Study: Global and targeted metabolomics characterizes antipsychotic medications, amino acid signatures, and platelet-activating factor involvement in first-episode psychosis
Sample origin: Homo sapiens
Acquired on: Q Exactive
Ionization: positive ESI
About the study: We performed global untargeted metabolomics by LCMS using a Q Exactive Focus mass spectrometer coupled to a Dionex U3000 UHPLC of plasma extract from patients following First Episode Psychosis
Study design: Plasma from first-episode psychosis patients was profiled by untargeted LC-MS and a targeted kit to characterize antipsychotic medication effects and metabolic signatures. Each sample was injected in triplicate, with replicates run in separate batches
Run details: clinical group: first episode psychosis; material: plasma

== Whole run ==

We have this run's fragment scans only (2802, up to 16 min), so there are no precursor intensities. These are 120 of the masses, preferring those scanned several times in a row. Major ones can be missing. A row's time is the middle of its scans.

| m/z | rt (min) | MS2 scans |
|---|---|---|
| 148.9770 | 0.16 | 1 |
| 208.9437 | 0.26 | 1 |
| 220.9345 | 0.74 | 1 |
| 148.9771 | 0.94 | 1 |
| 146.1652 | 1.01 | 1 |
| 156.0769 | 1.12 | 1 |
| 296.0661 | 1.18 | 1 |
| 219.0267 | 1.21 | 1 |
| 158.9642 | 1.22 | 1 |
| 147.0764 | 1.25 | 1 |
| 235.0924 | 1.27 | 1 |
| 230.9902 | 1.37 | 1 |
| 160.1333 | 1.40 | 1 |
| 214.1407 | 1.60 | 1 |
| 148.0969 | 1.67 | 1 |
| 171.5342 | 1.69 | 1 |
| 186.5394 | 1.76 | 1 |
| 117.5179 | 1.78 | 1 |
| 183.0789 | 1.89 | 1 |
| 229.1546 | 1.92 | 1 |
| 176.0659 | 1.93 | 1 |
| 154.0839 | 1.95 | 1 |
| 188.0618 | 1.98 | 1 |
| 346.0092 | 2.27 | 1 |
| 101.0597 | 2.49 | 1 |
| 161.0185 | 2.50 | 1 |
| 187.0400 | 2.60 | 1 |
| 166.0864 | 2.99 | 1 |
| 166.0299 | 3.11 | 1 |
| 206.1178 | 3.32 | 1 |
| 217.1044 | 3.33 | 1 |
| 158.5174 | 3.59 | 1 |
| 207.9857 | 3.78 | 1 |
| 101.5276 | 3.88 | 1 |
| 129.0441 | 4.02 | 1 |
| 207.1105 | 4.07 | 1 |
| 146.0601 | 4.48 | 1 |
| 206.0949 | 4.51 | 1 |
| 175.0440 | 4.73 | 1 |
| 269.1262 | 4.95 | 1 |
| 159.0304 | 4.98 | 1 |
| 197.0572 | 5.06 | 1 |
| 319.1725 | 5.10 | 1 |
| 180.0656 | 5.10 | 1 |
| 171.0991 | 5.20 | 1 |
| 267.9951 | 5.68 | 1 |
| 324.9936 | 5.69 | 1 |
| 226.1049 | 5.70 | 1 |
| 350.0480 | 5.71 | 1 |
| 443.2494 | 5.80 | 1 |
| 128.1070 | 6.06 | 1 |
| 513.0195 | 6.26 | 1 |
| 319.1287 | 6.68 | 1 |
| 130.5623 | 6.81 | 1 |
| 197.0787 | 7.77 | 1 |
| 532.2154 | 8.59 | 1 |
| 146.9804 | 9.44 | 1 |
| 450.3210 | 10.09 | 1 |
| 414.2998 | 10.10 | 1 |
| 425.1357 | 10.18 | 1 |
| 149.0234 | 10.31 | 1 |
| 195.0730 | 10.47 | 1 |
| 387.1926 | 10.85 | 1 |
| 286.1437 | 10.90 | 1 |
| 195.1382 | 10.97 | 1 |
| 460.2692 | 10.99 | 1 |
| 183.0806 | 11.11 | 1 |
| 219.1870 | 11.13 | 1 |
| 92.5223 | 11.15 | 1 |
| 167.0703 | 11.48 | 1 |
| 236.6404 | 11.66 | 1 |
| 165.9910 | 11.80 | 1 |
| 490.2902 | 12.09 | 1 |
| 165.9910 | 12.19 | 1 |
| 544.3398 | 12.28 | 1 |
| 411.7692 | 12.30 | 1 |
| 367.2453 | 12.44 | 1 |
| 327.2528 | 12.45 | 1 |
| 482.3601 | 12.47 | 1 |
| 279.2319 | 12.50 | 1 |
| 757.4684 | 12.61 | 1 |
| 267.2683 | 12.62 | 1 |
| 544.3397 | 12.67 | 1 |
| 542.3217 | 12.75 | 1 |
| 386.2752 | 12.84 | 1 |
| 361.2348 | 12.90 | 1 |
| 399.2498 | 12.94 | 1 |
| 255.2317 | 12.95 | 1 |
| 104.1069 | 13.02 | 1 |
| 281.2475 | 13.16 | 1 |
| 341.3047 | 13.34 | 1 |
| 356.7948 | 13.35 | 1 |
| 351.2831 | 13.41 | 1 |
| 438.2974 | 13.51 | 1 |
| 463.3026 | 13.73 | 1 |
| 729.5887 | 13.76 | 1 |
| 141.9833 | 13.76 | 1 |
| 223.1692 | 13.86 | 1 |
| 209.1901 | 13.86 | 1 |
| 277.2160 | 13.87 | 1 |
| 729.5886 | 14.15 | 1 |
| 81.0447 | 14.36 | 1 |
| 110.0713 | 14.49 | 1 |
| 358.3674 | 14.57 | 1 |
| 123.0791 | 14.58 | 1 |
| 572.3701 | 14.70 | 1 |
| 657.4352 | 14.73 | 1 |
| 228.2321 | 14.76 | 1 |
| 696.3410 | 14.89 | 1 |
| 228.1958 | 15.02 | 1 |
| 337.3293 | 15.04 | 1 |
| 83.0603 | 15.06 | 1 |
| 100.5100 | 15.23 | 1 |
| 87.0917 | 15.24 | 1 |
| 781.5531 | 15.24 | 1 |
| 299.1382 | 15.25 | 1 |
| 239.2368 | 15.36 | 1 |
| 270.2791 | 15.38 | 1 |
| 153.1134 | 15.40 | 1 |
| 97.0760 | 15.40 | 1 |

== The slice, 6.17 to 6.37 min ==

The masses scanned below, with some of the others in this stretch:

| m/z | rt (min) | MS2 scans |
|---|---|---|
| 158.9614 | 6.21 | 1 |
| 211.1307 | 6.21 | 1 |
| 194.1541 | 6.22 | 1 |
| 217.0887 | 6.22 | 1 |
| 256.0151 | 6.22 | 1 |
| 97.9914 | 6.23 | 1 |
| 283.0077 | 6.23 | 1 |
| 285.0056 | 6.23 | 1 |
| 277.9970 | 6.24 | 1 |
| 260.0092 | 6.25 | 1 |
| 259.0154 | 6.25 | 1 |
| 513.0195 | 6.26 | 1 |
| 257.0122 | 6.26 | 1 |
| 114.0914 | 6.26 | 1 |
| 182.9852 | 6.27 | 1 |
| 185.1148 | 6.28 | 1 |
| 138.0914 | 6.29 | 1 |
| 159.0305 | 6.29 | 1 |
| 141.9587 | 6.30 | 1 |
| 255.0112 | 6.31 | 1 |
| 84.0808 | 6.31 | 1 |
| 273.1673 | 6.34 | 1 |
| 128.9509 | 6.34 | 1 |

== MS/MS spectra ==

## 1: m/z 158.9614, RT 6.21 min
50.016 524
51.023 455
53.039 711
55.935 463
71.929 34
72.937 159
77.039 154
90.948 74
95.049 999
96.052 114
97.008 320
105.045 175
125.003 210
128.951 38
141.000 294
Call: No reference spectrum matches. Formula: undetermined.

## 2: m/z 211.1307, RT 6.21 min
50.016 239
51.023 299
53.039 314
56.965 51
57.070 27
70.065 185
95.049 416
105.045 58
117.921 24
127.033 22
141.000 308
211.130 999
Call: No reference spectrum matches. Formula: undetermined. Low-mass fragments fit 57.070 C4H9+.

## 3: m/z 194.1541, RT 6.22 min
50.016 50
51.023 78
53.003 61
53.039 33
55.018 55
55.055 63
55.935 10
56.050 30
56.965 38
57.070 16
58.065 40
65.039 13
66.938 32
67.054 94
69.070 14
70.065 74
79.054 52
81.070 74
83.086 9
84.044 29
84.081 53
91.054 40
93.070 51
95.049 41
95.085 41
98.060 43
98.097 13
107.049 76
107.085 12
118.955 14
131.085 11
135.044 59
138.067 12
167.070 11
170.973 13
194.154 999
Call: Ion formula probably C12H20NO+.
Fragment ions:
  194.154: precursor
  131.085: C10H11+
  107.085: C8H11+ loss of C4H9NO
  107.049: C7H7O+ loss of C5H13N
  98.097: C6H12N+ loss of C6H8O
  98.060: C5H8NO+ loss of C7H12
  95.085: C7H11+ loss of C5H9NO
  95.049: C6H7O+ loss of C6H13N
  93.070: C7H9+
  91.054: C7H7+
  84.081: C5H10N+
  84.044: C4H6NO+
  83.086: C6H11+
  81.070: C6H9+
  79.054: C6H7+
  70.065: C4H8N+
  69.070: C5H9+
  67.054: C5H7+
  65.039: C5H5+
  58.065: C3H8N+
  57.070: C4H9+
  56.050: C3H6N+
  55.055: C4H7+
  55.018: C3H3O+
  53.039: C4H5+
  53.003: C3HO+
  51.023: C4H3+
  50.016: C4H2+•

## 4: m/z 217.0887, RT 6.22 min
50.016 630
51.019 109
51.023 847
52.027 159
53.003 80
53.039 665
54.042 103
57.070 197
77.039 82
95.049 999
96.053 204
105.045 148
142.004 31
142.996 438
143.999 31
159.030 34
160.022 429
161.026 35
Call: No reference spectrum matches. Ranked ion formulas (unconfirmed): C10H17O3S+ 0.16. Low-mass fragments fit 95.049 C6H7O+, 57.070 C4H9+, 53.039 C4H5+, 51.023 C4H3+.

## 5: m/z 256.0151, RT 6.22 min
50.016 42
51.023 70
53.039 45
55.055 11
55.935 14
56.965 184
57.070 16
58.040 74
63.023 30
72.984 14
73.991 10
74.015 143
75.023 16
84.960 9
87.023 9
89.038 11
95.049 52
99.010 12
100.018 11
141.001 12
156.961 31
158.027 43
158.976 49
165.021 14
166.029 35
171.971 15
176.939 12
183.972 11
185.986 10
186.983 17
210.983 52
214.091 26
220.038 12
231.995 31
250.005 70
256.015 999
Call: Ion formula C9H8Cl2N5+; adduct and structure open. Likely class: Benzene and substituted derivatives.
Fragment ions:
  256.015: precursor
  220.038: C9H7ClN5+ loss of HCl
  186.983: C7H5Cl2N2+ loss of C2H3N3
  171.971: C7H4Cl2N+ loss of C2H4N4
  166.029: C8H7ClN2+•
  165.021: C8H6ClN2+ loss of CH2ClN3
  84.960: CH3Cl2+
  72.984: C3H2Cl+
  63.023: C5H3+
  55.055: C4H7+
  53.039: C4H5+
  51.023: C4H3+
  50.016: C4H2+•

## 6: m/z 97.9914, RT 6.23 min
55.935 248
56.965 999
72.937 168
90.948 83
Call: Reads as inorganic or metal-containing ion.

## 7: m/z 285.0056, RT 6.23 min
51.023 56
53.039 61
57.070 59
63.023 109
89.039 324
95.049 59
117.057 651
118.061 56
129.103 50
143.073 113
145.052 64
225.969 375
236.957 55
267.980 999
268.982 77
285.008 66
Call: Ion formula probably C11H12BrN2O2+. The selected precursor is its M+2 isotope peak.

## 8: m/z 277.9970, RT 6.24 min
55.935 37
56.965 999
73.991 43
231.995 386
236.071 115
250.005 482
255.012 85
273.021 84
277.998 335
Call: Ion formula C9H7Cl2N5Na+; adduct and structure open. This ion alone may not settle the call.

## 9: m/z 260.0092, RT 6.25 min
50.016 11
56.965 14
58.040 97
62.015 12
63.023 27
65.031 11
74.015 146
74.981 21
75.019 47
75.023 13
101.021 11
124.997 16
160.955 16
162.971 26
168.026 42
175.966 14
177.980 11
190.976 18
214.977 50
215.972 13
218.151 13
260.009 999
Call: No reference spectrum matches. Formula: undetermined. Low-mass fragments fit 63.023 C5H3+.

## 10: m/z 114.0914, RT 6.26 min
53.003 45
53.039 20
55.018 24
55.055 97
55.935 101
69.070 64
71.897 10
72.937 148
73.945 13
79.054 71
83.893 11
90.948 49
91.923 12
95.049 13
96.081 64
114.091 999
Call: Ion formula C6H12NO+; adduct and structure open.
Fragment ions:
  114.091: precursor
  96.081: C6H10N+ loss of H2O
  79.054: C6H7+ loss of H2O + NH3
  69.070: C5H9+ loss of CH3NO
  55.055: C4H7+ loss of C2H5NO
  55.018: C3H3O+ loss of C3H9N
  53.039: C4H5+ loss of C2H7NO
  53.003: C3HO+

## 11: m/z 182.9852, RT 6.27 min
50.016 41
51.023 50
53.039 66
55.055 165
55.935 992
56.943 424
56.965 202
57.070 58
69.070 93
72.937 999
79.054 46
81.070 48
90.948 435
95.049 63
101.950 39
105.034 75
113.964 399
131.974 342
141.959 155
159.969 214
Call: Reads as inorganic or metal-containing ion.

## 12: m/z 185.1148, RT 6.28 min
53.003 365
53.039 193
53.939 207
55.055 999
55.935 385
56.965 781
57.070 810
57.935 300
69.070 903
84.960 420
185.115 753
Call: Ion formula probably C8H18NaO3+. This scan alone may not settle the call.
Fragment ions:
  185.115: precursor
  69.070: C5H9+
  57.070: C4H9+
  55.055: C4H7+
  53.039: C4H5+

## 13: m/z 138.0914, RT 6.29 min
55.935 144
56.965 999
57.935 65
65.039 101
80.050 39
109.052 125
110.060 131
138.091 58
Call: Ion formula C8H12NO+; adduct and structure open. Some main peaks are unassigned, so the spectrum may be mixed.

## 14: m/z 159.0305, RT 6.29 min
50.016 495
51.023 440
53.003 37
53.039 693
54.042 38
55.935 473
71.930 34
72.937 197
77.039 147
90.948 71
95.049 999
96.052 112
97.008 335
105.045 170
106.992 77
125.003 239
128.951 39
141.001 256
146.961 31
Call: Ion formula C6H8NO2S+; adduct and structure open. Likely class: Benzene and substituted derivatives. The selected precursor is its M+1 isotope peak.

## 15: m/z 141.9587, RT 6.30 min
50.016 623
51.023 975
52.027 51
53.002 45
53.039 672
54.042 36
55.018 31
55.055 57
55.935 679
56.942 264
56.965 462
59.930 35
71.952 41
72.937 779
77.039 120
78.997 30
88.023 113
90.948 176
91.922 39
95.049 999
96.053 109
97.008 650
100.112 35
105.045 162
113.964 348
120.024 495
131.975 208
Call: Probably not a sample metabolite as such: iron adduct ion, FeC3H4NO2+.

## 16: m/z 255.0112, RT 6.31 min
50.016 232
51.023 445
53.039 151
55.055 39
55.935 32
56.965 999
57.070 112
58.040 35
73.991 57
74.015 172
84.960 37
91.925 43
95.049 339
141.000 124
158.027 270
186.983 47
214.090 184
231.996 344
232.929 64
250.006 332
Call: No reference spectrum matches. Formula: undetermined. Low-mass fragments fit 53.039 C4H5+, 51.023 C4H3+.

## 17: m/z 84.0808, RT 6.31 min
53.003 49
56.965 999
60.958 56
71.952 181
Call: Reads as inorganic or metal-containing ion.

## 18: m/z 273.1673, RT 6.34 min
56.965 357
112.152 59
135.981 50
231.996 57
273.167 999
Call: Ion formula C12H26NaO5+; adduct and structure open. This ion alone may not settle the call.

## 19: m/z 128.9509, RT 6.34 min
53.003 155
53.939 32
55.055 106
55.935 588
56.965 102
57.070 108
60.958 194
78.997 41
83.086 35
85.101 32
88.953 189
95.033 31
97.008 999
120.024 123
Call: Probably not a sample metabolite as such: iron adduct ion, FeC2H3NO2+.

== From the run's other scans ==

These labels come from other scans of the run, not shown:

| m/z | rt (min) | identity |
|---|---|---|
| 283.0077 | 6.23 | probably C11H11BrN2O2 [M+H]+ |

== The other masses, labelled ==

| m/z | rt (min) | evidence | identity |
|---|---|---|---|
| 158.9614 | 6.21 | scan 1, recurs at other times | not assigned (perhaps background, or a peak's tail) |
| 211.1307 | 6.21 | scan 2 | not assigned |
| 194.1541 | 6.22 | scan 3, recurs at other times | tentatively C12H20NO+ (perhaps background, or a peak's tail) |
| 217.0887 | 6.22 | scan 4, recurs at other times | not assigned (perhaps background, or a peak's tail) |
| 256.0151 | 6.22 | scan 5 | C9H8Cl2N5+ |
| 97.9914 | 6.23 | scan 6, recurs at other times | probably an inorganic or metal-containing ion (perhaps background, or a peak's tail) |
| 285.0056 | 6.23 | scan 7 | perhaps an isotope peak of C11H12BrN2O2+ |
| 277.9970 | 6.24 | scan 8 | probably C9H7Cl2N5Na+ |
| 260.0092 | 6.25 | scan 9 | not assigned |
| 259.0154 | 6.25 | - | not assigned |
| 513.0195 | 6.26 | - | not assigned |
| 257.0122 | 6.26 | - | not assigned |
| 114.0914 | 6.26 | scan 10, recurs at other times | C6H12NO+ (perhaps background, or a peak's tail) |
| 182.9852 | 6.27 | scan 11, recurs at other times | probably an inorganic or metal-containing ion (perhaps background, or a peak's tail) |
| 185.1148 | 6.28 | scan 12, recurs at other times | tentatively C8H18NaO3+ (perhaps background, or a peak's tail) |
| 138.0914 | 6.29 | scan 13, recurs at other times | probably C8H12NO+ (the spectrum may be mixed) (perhaps background, or a peak's tail) |
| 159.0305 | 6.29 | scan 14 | perhaps an isotope peak of C6H8NO2S+ |
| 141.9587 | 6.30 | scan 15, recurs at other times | probably an iron adduct ion (perhaps background, or a peak's tail) |
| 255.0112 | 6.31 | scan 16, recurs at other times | not assigned (perhaps background, or a peak's tail) |
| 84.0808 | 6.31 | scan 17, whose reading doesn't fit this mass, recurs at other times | not assigned (perhaps background, or a peak's tail) |
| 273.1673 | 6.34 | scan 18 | probably C12H26NaO5+ |
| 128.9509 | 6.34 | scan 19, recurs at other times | probably an iron adduct ion (perhaps background, or a peak's tail) |